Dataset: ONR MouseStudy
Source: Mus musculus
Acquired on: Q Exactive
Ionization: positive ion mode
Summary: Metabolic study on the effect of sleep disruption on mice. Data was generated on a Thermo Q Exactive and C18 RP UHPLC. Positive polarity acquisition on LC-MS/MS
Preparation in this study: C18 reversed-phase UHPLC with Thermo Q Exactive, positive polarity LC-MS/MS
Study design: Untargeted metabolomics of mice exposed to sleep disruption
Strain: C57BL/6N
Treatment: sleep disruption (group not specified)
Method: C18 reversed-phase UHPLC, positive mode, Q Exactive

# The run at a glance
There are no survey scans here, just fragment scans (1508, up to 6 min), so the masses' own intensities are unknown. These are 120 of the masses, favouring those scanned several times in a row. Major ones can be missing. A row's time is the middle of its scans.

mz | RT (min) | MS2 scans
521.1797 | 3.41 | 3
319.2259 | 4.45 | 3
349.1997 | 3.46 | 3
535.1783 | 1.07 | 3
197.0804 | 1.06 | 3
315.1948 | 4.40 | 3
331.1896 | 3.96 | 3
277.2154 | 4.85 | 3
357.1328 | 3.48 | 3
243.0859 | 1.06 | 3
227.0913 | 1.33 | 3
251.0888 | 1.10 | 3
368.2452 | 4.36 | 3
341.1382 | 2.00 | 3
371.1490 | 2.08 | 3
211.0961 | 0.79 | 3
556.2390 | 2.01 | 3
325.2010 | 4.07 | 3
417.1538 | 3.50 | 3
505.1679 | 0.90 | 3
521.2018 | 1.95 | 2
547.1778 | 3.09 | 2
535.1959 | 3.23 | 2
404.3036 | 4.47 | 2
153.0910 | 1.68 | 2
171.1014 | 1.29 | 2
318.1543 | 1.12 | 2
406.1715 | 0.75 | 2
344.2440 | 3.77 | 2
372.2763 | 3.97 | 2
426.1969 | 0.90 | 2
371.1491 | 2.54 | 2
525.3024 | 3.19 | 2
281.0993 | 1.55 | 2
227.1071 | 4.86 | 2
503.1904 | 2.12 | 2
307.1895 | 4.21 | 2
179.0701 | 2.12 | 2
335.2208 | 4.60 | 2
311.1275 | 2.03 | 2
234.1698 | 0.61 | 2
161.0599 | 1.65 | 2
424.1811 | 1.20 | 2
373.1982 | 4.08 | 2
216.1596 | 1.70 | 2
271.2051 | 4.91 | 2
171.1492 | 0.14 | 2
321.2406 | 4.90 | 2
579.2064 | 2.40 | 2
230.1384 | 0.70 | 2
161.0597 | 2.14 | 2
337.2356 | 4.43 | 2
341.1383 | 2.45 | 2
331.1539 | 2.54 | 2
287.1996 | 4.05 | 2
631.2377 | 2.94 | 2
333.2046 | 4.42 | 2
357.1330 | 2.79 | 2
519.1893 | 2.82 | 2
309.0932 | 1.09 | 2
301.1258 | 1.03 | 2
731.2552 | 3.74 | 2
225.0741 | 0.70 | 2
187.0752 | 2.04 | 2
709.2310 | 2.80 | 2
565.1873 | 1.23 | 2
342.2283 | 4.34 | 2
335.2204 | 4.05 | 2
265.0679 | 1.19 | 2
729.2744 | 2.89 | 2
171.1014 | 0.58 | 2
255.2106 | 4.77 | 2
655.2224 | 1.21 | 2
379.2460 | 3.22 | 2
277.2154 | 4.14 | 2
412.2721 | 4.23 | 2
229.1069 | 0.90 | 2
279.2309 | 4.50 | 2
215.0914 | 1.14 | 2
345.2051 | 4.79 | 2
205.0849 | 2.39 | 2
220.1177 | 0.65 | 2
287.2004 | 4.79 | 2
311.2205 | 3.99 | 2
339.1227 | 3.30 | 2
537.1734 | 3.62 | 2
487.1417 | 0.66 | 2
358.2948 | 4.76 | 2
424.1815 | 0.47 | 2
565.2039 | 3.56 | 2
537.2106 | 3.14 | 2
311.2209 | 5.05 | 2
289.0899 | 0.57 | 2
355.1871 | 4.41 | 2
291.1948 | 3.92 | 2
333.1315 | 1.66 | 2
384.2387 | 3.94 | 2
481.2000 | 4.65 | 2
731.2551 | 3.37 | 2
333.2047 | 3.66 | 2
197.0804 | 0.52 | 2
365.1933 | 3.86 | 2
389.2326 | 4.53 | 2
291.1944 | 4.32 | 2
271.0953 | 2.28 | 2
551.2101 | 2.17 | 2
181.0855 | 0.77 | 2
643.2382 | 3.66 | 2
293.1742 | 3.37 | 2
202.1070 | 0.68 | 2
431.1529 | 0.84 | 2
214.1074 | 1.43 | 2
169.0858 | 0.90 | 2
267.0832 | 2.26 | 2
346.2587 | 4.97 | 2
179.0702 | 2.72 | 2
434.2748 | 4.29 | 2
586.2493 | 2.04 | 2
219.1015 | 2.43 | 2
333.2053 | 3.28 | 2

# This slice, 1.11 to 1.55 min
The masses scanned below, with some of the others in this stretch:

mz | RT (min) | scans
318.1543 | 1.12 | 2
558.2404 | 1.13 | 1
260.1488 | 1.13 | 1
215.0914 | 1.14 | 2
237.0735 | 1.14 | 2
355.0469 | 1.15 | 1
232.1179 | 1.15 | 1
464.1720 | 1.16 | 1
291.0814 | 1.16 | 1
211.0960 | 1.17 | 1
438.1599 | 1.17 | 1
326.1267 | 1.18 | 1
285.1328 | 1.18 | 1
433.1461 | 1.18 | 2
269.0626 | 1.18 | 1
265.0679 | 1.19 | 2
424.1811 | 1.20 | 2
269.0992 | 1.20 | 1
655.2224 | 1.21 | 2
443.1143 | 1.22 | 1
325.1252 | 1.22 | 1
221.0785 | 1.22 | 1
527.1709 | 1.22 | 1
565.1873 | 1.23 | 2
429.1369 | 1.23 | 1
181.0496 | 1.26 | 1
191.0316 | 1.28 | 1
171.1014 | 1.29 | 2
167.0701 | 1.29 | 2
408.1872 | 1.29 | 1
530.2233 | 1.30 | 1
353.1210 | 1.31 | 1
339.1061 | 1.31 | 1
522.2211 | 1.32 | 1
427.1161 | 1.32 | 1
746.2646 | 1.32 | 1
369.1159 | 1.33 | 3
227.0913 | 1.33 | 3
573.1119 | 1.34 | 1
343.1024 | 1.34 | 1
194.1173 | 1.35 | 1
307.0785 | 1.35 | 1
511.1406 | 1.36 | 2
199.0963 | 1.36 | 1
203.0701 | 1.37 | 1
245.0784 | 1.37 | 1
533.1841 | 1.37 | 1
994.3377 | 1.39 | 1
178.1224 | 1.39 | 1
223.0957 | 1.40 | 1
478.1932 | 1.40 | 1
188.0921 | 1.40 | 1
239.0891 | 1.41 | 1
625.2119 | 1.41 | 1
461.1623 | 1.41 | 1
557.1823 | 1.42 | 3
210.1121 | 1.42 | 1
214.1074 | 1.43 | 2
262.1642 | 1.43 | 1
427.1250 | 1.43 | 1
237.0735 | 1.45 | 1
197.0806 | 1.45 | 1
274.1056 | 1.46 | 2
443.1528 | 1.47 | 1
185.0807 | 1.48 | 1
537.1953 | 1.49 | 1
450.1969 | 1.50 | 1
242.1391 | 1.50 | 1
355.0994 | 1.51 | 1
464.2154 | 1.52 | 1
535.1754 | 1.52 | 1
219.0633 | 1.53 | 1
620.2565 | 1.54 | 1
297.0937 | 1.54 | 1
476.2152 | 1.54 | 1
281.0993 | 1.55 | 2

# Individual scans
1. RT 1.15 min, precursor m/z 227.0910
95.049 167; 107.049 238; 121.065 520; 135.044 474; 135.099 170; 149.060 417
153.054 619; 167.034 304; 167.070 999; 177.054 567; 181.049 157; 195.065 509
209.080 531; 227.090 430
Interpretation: Ion formula C11H15O5+; adduct and structure open.
Peak assignments:
m/z 95.049 C6H7O+
m/z 107.049 C7H7O+
m/z 135.044 C8H7O2+ (loss of C3H8O3)
m/z 149.060 C9H9O2+ (loss of C2H6O3)
m/z 153.054 C8H9O3+ (loss of C3H6O2)
m/z 167.034 C8H7O4+ (loss of C3H8O)
m/z 167.070 C9H11O3+ (loss of C2H4O2)
m/z 177.054 C10H9O3+
m/z 181.049 C9H9O4+ (loss of C2H6O)
m/z 195.065 C10H11O4+ (loss of CH4O)
m/z 209.080 C11H13O4+ (loss of H2O)
m/z 227.090 precursor

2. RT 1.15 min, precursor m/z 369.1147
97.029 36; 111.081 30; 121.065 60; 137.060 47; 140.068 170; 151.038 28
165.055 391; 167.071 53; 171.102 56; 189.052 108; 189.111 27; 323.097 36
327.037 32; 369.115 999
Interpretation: Tentatively aucubin, OCC1=CC(O)C2C=COC(OC3OC(CO)C(O)C(O)C3O)C12 or a related isomer (C15H22O9, [M+Na]+).
Possible structures for C15H22O9 [M+Na]+ (probability):
aucubin, OCC1=CC(O)C2C=COC(OC3OC(CO)C(O)C(O)C3O)C12: 0.31
other: 0.69
Peak assignments:
m/z 97.029 C5H5O2+
m/z 111.081 C7H11O+
m/z 151.038 C8H7O3+
m/z 165.055 C9H9O3+
m/z 167.071 C9H11O3+
m/z 171.102 C9H15O3+
m/z 189.052 C9H10NaO3+
m/z 189.111 C9H17O4+
m/z 369.115 precursor

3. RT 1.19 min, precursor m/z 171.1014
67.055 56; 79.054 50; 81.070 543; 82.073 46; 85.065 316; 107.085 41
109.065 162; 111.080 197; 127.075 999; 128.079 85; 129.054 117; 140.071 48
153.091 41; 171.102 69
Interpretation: Ion formula C9H15O3+; adduct and structure open.
Peak assignments:
m/z 67.055 C5H7+
m/z 79.054 C6H7+ (loss of C3H8O3)
m/z 81.070 C6H9+ (loss of C3H6O3)
m/z 85.065 C5H9O+ (loss of C4H6O2)
m/z 107.085 C8H11+ (loss of CH2O2 + H2O)
m/z 109.065 C7H9O+ (loss of C2H6O2)
m/z 111.080 C7H11O+ (loss of C2H4O2)
m/z 127.075 C7H11O2+ (loss of C2H4O)
m/z 129.054 C6H9O3+ (loss of C3H6)
m/z 153.091 C9H13O2+ (loss of H2O)
m/z 171.102 precursor

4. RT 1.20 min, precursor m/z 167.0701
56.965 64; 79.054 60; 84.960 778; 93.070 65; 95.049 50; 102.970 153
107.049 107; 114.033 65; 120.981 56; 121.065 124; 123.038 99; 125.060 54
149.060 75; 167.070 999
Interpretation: Ion formula C9H11O3+; adduct and structure open. A better scan would help confirm this.

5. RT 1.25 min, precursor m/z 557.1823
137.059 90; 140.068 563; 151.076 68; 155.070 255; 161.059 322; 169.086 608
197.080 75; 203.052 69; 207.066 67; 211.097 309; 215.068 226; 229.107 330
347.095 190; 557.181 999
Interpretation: Tentative composition C23H34NaO14+.
Peak assignments:
m/z 151.076 C9H11O2+
m/z 155.070 C8H11O3+
m/z 161.059 C10H9O2+
m/z 169.086 C9H13O3+
m/z 197.080 C10H13O4+
m/z 203.052 C6H12NaO6+
m/z 211.097 C11H15O4+
m/z 215.068 C11H12NaO3+
m/z 229.107 C11H17O5+
m/z 557.181 precursor

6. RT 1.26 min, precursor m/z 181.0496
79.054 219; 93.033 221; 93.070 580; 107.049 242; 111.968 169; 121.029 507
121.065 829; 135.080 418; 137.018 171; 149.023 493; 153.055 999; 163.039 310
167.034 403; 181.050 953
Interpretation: Ion formula C9H9O4+; adduct and structure open.
Peak assignments:
m/z 79.054 C6H7+
m/z 93.033 C6H5O+ (loss of C3H4O3)
m/z 93.070 C7H9+ (loss of C2O4)
m/z 107.049 C7H7O+ (loss of C2H2O3)
m/z 121.029 C7H5O2+ (loss of C2H4O2)
m/z 149.023 C8H5O3+ (loss of CH4O)
m/z 153.055 C8H9O3+ (loss of CO)
m/z 163.039 C9H7O3+ (loss of H2O)
m/z 167.034 C8H7O4+ (loss of CH2)
m/z 181.050 precursor

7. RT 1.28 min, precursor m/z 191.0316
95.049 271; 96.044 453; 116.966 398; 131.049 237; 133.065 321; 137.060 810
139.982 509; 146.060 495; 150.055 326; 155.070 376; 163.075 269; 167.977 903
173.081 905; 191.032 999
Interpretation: Tentative composition C8H8NaO4+. This ion alone may not settle the call. Much of the strong signal is not assigned to this ion.

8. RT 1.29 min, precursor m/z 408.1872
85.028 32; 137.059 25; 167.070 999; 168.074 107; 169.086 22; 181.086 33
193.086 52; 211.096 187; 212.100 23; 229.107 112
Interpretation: Tentatively COc1cc(CC(O)CO)cc(OC)c1OC1OC(CO)C(O)C(O)C1O or a related isomer (C17H26O10, [M+NH4]+).
Peak assignments:
m/z 167.070 C9H11O3+
m/z 193.086 C11H13O3+
m/z 211.096 C11H15O4+
m/z 229.107 C11H17O5+

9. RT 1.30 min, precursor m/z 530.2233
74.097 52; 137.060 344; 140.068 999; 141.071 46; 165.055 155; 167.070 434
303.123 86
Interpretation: Tentative composition C24H36NO12+. This ion alone may not settle the call. Much of the strong signal is not assigned to this ion.

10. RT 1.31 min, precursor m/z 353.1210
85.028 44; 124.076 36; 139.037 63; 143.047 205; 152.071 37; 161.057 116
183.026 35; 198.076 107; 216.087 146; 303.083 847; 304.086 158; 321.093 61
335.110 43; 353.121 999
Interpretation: C15H22NaO8+; most likely C15H22O8 as [M+Na]+. No structure assigned.
Peak assignments:
m/z 85.028 C4H5O2+
m/z 139.037 C5H8NaO3+
m/z 143.047 C8H8NaO+
m/z 161.057 C8H10NaO2+
m/z 183.026 C6H8NaO5+
m/z 321.093 C14H18NaO7+ (loss of CH4O)
m/z 335.110 C15H20NaO7+ (loss of H2O)
m/z 353.121 precursor

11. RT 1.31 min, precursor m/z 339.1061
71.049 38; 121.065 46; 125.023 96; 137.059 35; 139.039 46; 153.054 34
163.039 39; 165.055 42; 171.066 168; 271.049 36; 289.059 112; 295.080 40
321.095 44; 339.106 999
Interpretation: Candidate ion formulas, none certain: C10H20N4O7P+ 0.43. Precursor loses H2O to 321.095. Low-mass fragments fit 71.049 C4H7O+.

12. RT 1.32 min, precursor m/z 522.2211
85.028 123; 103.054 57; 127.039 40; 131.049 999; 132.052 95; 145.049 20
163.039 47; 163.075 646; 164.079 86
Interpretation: C22H36NO13+; most likely C22H32O13 as [M+NH4]+. No structure assigned.
Peak assignments:
m/z 85.028 C4H5O2+
m/z 103.054 C8H7+
m/z 131.049 C9H7O+
m/z 163.039 C9H7O3+
m/z 163.075 C10H11O2+

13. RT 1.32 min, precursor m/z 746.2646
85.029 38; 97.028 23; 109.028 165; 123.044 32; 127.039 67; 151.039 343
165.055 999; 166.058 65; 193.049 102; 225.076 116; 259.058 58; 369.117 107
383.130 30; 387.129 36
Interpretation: C29H48NO21+; most likely C29H44O21 as [M+NH4]+. No structure assigned. Class: Prenol lipids.
Peak assignments:
m/z 109.028 C6H5O2+
m/z 127.039 C6H7O3+
m/z 151.039 C8H7O3+
m/z 165.055 C9H9O3+
m/z 193.049 C10H9O4+
m/z 225.076 C11H13O5+
m/z 369.117 C17H21O9+

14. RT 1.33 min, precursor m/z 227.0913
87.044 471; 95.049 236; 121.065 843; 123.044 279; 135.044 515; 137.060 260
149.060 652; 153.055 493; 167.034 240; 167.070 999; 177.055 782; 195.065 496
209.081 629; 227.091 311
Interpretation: C11H15O5+; most likely C11H14O5 as [M+H]+. No structure assigned.
Peak assignments:
m/z 87.044 C4H7O2+
m/z 95.049 C6H7O+
m/z 123.044 C7H7O2+
m/z 135.044 C8H7O2+ (loss of C3H8O3)
m/z 149.060 C9H9O2+ (loss of C2H6O3)
m/z 153.055 C8H9O3+ (loss of C3H6O2)
m/z 167.034 C8H7O4+ (loss of C3H8O)
m/z 167.070 C9H11O3+ (loss of C2H4O2)
m/z 177.055 C10H9O3+
m/z 195.065 C10H11O4+ (loss of CH4O)
m/z 209.081 C11H13O4+ (loss of H2O)
m/z 227.091 precursor

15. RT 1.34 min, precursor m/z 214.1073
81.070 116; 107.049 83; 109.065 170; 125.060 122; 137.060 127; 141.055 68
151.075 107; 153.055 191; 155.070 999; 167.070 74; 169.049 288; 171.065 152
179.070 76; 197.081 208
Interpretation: Ion formula C10H16NO4+; adduct and structure open.
Peak assignments:
m/z 81.070 C6H9+
m/z 107.049 C7H7O+
m/z 109.065 C7H9O+
m/z 125.060 C7H9O2+ (loss of C3H7NO2)
m/z 141.055 C7H9O3+ (loss of C3H7NO)
m/z 151.075 C9H11O2+ (loss of CH5NO2)
m/z 153.055 C8H9O3+ (loss of C2H7NO)
m/z 155.070 C8H11O3+ (loss of C2H5NO)
m/z 167.070 C9H11O3+ (loss of CH5NO)
m/z 169.049 C8H9O4+ (loss of C2H7N)
m/z 171.065 C8H11O4+ (loss of C2H5N)
m/z 179.070 C10H11O3+ (loss of H2O + NH3)
m/z 197.081 C10H13O4+ (loss of NH3)

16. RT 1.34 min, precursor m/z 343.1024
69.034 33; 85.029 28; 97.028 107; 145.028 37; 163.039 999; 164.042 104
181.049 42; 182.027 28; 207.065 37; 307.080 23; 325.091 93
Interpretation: Tentatively Caffeic acid hexoside, O=C(C=Cc1ccc(O)c(O)c1)OC1OC(CO)C(O)C(O)C1O or a related isomer (C15H18O9, [M+H]+). Class: Cinnamic acids and derivatives.
Peak assignments:
m/z 97.028 C5H5O2+
m/z 163.039 C9H7O3+
m/z 181.049 C9H9O4+
m/z 325.091 C15H17O8+ (loss of H2O)

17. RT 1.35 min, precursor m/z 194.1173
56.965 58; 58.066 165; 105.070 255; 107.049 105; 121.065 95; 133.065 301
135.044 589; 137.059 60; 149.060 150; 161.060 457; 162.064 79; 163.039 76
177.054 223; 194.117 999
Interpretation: C11H16NO2+; most likely C11H15NO2 as [M+H]+. No structure assigned.
Possible structures for C11H15NO2 [M+H]+ (probability):
3,4-Methylenedioxy-N-methylamphetamine (MDMA), CNC(C)Cc1ccc2c(c1)OCO2: 0.20
3-amino-5-propan-2-yl-2,3-dihydro-1-benzofuran-4-ol, CC(C)c1ccc2c(c1O)C(N)CO2: 0.04
3-amino-6-propan-2-yl-2,3-dihydro-1-benzofuran-7-ol, CC(C)c1ccc2c(c1O)OCC2N: 0.03
other: 0.73
Peak assignments:
m/z 58.066 C3H8N+
m/z 105.070 C8H9+ (loss of C3H7NO2)
m/z 107.049 C7H7O+ (loss of C4H9NO)
m/z 133.065 C9H9O+ (loss of C2H7NO)
m/z 135.044 C8H7O2+ (loss of C3H9N)
m/z 149.060 C9H9O2+ (loss of C2H7N)
m/z 194.117 precursor

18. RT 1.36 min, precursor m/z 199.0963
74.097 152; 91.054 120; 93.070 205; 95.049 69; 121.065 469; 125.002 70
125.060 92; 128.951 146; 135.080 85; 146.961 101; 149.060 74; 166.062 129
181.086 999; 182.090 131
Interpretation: Ion formula C10H15O4+; adduct and structure open.
Peak assignments:
m/z 91.054 C7H7+
m/z 93.070 C7H9+
m/z 95.049 C6H7O+
m/z 125.060 C7H9O2+ (loss of C3H6O2)
m/z 135.080 C9H11O+ (loss of CH2O2 + H2O)
m/z 149.060 C9H9O2+
m/z 166.062 C9H10O3+•
m/z 181.086 C10H13O3+ (loss of H2O)

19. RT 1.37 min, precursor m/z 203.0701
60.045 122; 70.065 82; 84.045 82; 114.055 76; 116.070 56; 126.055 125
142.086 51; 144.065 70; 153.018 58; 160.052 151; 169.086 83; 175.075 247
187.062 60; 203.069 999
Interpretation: Precursor loses CO to 175.075. Low-mass fragments fit 84.045 C4H6NO+, 70.065 C4H8N+, 60.045 C2H6NO+.

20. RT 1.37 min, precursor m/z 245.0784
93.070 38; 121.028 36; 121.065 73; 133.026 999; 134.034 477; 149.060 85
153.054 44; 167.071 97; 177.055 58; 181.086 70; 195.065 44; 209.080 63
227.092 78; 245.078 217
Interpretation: Tentative composition C12H14NaO4+.
Peak assignments:
m/z 133.026 C6H6NaO2+
m/z 149.060 C9H9O2+ (loss of C3H5NaO2)
m/z 153.054 C8H9O3+ (loss of C4H5NaO)
m/z 167.071 C9H11O3+ (loss of C3H3NaO)
m/z 177.055 C10H9O3+ (loss of C2H5NaO)
m/z 181.086 C10H13O3+ (loss of C2HNaO)
m/z 195.065 C10H11O4+ (loss of C2H3Na)
m/z 209.080 C11H13O4+ (loss of CHNa)
m/z 245.078 precursor

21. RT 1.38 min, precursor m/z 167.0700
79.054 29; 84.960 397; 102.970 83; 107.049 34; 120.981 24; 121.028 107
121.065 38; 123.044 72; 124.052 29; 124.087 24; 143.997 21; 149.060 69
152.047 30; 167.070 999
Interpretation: C9H11O3+; most likely C9H10O3 as [M+H]+. No structure assigned.

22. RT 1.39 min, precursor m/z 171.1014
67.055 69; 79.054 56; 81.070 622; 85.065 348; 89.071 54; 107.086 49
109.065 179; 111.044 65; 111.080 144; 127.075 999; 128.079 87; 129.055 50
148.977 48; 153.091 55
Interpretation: Ion formula C9H15O3+; adduct and structure open.
Peak assignments:
m/z 67.055 C5H7+
m/z 79.054 C6H7+ (loss of C3H8O3)
m/z 81.070 C6H9+ (loss of C3H6O3)
m/z 85.065 C5H9O+ (loss of C4H6O2)
m/z 107.086 C8H11+ (loss of CH2O2 + H2O)
m/z 109.065 C7H9O+ (loss of C2H6O2)
m/z 111.044 C6H7O2+ (loss of C3H8O)
m/z 111.080 C7H11O+ (loss of C2H4O2)
m/z 127.075 C7H11O2+ (loss of C2H4O)
m/z 129.055 C6H9O3+ (loss of C3H6)
m/z 153.091 C9H13O2+ (loss of H2O)

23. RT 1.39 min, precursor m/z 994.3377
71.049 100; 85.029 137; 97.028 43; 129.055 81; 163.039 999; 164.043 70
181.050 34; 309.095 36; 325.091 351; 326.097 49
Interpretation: C42H60NO26+; most likely C42H56O26 as [M+NH4]+. No structure assigned.
Peak assignments:
m/z 71.049 C4H7O+
m/z 85.029 C4H5O2+
m/z 97.028 C5H5O2+
m/z 129.055 C6H9O3+
m/z 163.039 C9H7O3+
m/z 325.091 C15H17O8+

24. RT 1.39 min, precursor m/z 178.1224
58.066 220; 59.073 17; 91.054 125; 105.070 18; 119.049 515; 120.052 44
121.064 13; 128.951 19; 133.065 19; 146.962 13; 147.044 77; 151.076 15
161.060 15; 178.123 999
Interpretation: Ion formula C11H16NO+; adduct and structure open.
Possible structures for C11H16NO [M]+ (probability):
(3-formylphenyl)methyl-trimethylazanium, C[N+](C)(C)Cc1cccc(C=O)c1: 0.34
(2-formylphenyl)methyl-trimethylazanium, C[N+](C)(C)Cc1ccccc1C=O: 0.27
trimethyl(phenacyl)azanium, C[N+](C)(C)CC(=O)c1ccccc1: 0.16
(4-formylphenyl)methyl-trimethylazanium, C[N+](C)(C)Cc1ccc(C=O)cc1: 0.04
other: 0.19
Peak assignments:
m/z 58.066 C3H8N+
m/z 91.054 C7H7+ (loss of C4H9NO)
m/z 119.049 C8H7O+ (loss of C3H9N)
m/z 178.123 precursor

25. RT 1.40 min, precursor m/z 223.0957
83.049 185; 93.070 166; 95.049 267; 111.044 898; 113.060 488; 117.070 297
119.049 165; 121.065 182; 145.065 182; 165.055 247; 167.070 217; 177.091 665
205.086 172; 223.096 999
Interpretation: C12H15O4+; most likely C12H14O4 as [M+H]+. No structure assigned.
Possible structures for C12H14O4 [M+H]+ (probability):
2-(2,5-dimethyl-3-oxofuran-2-yl)-2,5-dimethylfuran-3-one, CC1=CC(=O)C(C)(C2(C)OC(C)=CC2=O)O1: 0.08
2-(2,5-dioxocyclohexyl)cyclohexane-1,4-dione, O=C1CCC(=O)C(C2CC(=O)CCC2=O)C1: 0.05
other: 0.87
Peak assignments:
m/z 83.049 C5H7O+
m/z 93.070 C7H9+
m/z 95.049 C6H7O+
m/z 111.044 C6H7O2+
m/z 113.060 C6H9O2+
m/z 117.070 C9H9+
m/z 119.049 C8H7O+
m/z 145.065 C10H9O+ (loss of C2H6O3)
m/z 165.055 C9H9O3+ (loss of C3H6O)
m/z 167.070 C9H11O3+ (loss of C3H4O)
m/z 177.091 C11H13O2+ (loss of CH2O2)
m/z 205.086 C12H13O3+ (loss of H2O)
m/z 223.096 precursor

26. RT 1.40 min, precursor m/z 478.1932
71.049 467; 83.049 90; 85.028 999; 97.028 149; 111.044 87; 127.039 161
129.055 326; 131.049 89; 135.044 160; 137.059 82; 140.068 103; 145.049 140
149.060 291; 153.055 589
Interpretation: C20H28O12, [M+NH4]+: O(c1ccccc1C(=O)OC)C1OC(CO)C(O)C(O)C1OC1OC(C)C(O)C(O)C1O or an isomer (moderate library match). Class: Organic oxygen compounds > Organooxygen compounds.
Peak assignments:
m/z 71.049 C4H7O+
m/z 83.049 C5H7O+
m/z 85.028 C4H5O2+
m/z 97.028 C5H5O2+
m/z 111.044 C6H7O2+
m/z 127.039 C6H7O3+
m/z 129.055 C6H9O3+
m/z 145.049 C6H9O4+
m/z 153.055 C8H9O3+

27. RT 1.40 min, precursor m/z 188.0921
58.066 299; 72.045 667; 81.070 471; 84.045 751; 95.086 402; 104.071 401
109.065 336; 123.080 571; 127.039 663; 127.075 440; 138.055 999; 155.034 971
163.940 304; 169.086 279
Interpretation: Tentative composition C8H14NO4+.
Peak assignments:
m/z 58.066 C3H8N+
m/z 72.045 C3H6NO+
m/z 81.070 C6H9+
m/z 84.045 C4H6NO+
m/z 95.086 C7H11+ (loss of CH3NO4)
m/z 104.071 C4H10NO2+ (loss of C4H4O2)
m/z 109.065 C7H9O+ (loss of CH5NO3)
m/z 127.039 C6H7O3+ (loss of C2H7NO)
m/z 127.075 C7H11O2+ (loss of CH3NO2)
m/z 138.055 C7H8NO2+

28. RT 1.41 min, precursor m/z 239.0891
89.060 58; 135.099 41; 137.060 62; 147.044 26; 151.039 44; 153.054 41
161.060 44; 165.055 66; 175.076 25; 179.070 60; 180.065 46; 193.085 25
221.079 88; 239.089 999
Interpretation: Tentative composition C10H16NaO5+.
Peak assignments:
m/z 89.060 C4H9O2+
m/z 147.044 C9H7O2+
m/z 151.039 C8H7O3+
m/z 153.054 C8H9O3+
m/z 161.060 C10H9O2+
m/z 165.055 C9H9O3+
m/z 179.070 C10H11O3+
m/z 221.079 C10H14NaO4+ (loss of H2O)
m/z 239.089 precursor

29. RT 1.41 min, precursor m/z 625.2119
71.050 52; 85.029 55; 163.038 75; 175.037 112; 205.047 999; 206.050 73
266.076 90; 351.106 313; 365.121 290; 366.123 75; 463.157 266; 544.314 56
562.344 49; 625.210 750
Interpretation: C27H38NaO15+; most likely C27H38O15 as [M+Na]+. No structure assigned.
Possible structures for C27H38O15 [M+Na]+ (probability):
COc1cc(C(O)C(CO)Oc2c(OC)cc(C(O)C(O)CO)cc2OC)ccc1OC1OC(CO)C(O)C(O)C1O (in silico): 0.20
other: 0.80
Peak assignments:
m/z 71.050 C4H7O+
m/z 85.029 C4H5O2+
m/z 163.038 C9H7O3+
m/z 175.037 C8H8NaO3+
m/z 205.047 C9H10NaO4+
m/z 463.157 C21H28NaO10+
m/z 625.210 precursor

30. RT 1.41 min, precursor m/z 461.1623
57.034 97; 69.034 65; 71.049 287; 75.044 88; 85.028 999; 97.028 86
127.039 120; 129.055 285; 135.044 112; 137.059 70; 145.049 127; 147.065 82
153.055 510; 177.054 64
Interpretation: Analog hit: Verbasoside | CC1OC(OC2C(O)C(CO)OC(OCCc3ccc(O)c(O)c3)C2O)C(O)C(O)C1O | [M+H]+ | delta -2.0157 | -H2. So [M+H]+ of C20H28O12. The scaffold is a hypothesis.
Peak assignments:
m/z 57.034 C3H5O+
m/z 69.034 C4H5O+
m/z 71.049 C4H7O+
m/z 75.044 C3H7O2+
m/z 85.028 C4H5O2+
m/z 97.028 C5H5O2+
m/z 127.039 C6H7O3+
m/z 129.055 C6H9O3+
m/z 135.044 C8H7O2+
m/z 153.055 C8H9O3+
m/z 177.054 C10H9O3+

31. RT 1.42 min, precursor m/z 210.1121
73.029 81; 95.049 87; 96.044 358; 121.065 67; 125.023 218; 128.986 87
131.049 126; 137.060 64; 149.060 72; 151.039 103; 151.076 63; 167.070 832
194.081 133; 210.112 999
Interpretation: C11H16NO3+; most likely C11H15NO3 as [M+H]+. No structure assigned.
Peak assignments:
m/z 73.029 C3H5O2+
m/z 95.049 C6H7O+
m/z 96.044 C5H6NO+
m/z 125.023 C6H5O3+ (loss of C5H11N)
m/z 131.049 C9H7O+
m/z 149.060 C9H9O2+ (loss of C2H7NO)
m/z 151.039 C8H7O3+ (loss of C3H9N)
m/z 151.076 C9H11O2+ (loss of C2H5NO)
m/z 167.070 C9H11O3+ (loss of C2H5N)
m/z 194.081 C10H12NO3+ (loss of CH4)
m/z 210.112 precursor

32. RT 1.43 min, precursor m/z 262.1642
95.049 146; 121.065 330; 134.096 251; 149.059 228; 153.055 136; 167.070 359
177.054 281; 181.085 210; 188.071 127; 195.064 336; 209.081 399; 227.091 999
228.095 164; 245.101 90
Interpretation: Tentative composition C12H24NO5+. This ion alone may not settle the call.

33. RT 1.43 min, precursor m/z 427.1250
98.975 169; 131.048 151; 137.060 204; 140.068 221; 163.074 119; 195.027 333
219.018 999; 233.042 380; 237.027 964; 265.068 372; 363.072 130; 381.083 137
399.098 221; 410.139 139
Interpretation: Precursor loses C2H6O to 381.083.

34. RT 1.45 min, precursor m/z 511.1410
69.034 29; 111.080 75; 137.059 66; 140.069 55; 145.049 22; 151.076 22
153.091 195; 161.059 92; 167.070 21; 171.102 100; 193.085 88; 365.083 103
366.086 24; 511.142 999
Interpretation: Tentative composition C21H28NaO13+. A better scan would help confirm this.
Peak assignments:
m/z 69.034 C4H5O+
m/z 111.080 C7H11O+
m/z 145.049 C6H9O4+
m/z 151.076 C9H11O2+
m/z 153.091 C9H13O2+
m/z 161.059 C10H9O2+
m/z 167.070 C9H11O3+
m/z 171.102 C9H15O3+
m/z 193.085 C11H13O3+
m/z 365.083 C15H18NaO9+
m/z 511.142 precursor

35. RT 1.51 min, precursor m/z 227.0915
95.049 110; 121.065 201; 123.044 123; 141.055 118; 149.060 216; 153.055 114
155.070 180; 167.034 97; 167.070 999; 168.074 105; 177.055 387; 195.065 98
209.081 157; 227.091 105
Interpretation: C11H15O5+; most likely C11H14O5 as [M+H]+. No structure assigned.
Peak assignments:
m/z 95.049 C6H7O+
m/z 123.044 C7H7O2+
m/z 141.055 C7H9O3+ (loss of C4H6O2)
m/z 149.060 C9H9O2+ (loss of C2H6O3)
m/z 153.055 C8H9O3+ (loss of C3H6O2)
m/z 155.070 C8H11O3+ (loss of C3H4O2)
m/z 167.034 C8H7O4+ (loss of C3H8O)
m/z 167.070 C9H11O3+ (loss of C2H4O2)
m/z 177.055 C10H9O3+
m/z 195.065 C10H11O4+ (loss of CH4O)
m/z 209.081 C11H13O4+ (loss of H2O)
m/z 227.091 precursor

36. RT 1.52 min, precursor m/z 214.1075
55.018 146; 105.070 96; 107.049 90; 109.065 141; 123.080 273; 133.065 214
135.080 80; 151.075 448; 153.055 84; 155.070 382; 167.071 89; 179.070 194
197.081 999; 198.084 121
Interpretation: Ion formula C10H16NO4+; adduct and structure open.
Peak assignments:
m/z 55.018 C3H3O+
m/z 105.070 C8H9+
m/z 107.049 C7H7O+
m/z 109.065 C7H9O+
m/z 123.080 C8H11O+ (loss of C2H5NO3)
m/z 133.065 C9H9O+
m/z 135.080 C9H11O+ (loss of CH5NO3)
m/z 151.075 C9H11O2+ (loss of CH5NO2)
m/z 153.055 C8H9O3+ (loss of C2H7NO)
m/z 155.070 C8H11O3+ (loss of C2H5NO)
m/z 167.071 C9H11O3+ (loss of CH5NO)
m/z 179.070 C10H11O3+ (loss of H2O + NH3)
m/z 197.081 C10H13O4+ (loss of NH3)

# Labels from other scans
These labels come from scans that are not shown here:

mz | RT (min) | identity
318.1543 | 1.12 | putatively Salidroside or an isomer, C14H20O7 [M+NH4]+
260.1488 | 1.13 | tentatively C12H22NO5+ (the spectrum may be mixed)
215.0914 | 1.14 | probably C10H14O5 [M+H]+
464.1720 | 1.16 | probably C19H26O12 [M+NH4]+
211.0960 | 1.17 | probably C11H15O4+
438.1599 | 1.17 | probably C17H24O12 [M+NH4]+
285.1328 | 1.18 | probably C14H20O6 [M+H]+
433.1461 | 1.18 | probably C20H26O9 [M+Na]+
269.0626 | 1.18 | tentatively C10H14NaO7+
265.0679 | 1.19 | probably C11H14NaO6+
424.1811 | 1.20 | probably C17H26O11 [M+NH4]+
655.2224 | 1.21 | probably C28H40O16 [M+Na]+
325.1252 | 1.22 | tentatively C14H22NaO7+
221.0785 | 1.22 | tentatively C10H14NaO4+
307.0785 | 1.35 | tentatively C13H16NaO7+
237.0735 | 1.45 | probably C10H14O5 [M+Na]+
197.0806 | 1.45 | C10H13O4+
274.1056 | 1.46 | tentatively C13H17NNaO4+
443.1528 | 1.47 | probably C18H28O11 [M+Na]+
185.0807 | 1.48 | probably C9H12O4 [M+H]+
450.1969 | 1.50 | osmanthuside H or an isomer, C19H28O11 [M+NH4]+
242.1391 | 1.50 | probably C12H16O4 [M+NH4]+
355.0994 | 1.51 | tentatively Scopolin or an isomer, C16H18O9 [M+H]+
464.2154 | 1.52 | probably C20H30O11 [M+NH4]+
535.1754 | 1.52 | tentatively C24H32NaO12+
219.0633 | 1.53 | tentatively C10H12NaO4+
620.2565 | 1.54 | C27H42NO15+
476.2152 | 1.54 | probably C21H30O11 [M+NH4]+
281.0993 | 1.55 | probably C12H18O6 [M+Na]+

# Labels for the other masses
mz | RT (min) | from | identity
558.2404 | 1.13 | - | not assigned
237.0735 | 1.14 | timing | probably [M+Na]+ of the molecule that gives 215.0914 (C10H14O5)
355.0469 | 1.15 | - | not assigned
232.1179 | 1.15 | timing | probably [M+NH4]+ of the molecule that gives 215.0914 (C10H14O5)
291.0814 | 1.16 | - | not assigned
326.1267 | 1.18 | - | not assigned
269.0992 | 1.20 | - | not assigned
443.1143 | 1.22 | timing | probably [M+Na]+ of the molecule that gives 438.1599 (C17H24O12)
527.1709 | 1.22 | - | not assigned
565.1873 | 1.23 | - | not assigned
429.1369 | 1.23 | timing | probably [M+Na]+ of the molecule that gives 424.1811 (C17H26O11)
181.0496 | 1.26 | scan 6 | C9H9O4+
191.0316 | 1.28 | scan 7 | tentatively C8H8NaO4+ (the spectrum may be mixed)
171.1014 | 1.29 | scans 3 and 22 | C9H15O3+
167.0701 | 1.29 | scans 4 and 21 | probably C9H10O3 [M+H]+
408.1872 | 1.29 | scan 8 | tentatively COc1cc(CC(O)CO)cc(OC)c1OC1OC(CO)C(O)C(O)C1O or an isomer, C17H26O10 [M+NH4]+
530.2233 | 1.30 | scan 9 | tentatively C24H36NO12+ (the spectrum may be mixed)
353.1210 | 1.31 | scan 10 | probably C15H22O8 [M+Na]+
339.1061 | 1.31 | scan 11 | not assigned
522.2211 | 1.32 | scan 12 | probably C22H32O13 [M+NH4]+
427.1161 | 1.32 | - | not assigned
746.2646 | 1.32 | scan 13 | probably C29H44O21 [M+NH4]+
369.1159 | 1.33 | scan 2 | tentatively aucubin or an isomer, C15H22O9 [M+Na]+
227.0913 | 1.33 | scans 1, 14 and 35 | probably C11H14O5 [M+H]+
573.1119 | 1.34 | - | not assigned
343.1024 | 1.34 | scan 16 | tentatively Caffeic acid hexoside or an isomer, C15H18O9 [M+H]+
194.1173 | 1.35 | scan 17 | probably C11H15NO2 [M+H]+
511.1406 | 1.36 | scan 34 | tentatively C21H28NaO13+
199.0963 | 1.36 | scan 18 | C10H15O4+
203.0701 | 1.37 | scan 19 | not assigned
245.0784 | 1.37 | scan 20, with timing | probably [M+Na]+ of the molecule that gives 223.0957 (C12H14O4)
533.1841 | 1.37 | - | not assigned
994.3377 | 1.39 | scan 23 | probably C42H56O26 [M+NH4]+
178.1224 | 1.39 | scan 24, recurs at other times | C11H16NO+ (perhaps background, or a peak's tail)
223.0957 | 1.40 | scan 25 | probably C12H14O4 [M+H]+
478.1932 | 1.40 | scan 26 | tentatively COC(=O)c1ccccc1OC1OC(CO)C(O)C(O)C1OC1OC(C)C(O)C(O)C1O or an isomer, C20H28O12 [M+NH4]+
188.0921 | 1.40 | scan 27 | tentatively C8H14NO4+
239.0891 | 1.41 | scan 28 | tentatively C10H16NaO5+
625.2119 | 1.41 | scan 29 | probably C27H38O15 [M+Na]+
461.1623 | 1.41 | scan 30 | probably C20H28O12 [M+H]+
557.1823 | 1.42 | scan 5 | tentatively C23H34NaO14+
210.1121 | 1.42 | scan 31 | probably C11H15NO3 [M+H]+
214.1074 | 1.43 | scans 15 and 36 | C10H16NO4+
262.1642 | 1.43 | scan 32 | tentatively C12H24NO5+
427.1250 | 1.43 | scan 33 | not assigned
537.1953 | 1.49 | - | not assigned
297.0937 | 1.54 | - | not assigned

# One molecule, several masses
- At 1.14 min, 3 masses probably come from one molecule, C10H14O5: 215.0914 [M+H]+, 237.0735 [M+Na]+ and 232.1179 [M+NH4]+.
- At 1.17 min, 2 masses probably come from one molecule, C17H24O12: 438.1599 [M+NH4]+ and 443.1143 [M+Na]+.
- At 1.20 min, 2 masses probably come from one molecule, C17H26O11: 424.1811 [M+NH4]+ and 429.1369 [M+Na]+.
- At 1.40 min, 2 masses probably come from one molecule, C12H14O4: 223.0957 [M+H]+ and 245.0784 [M+Na]+.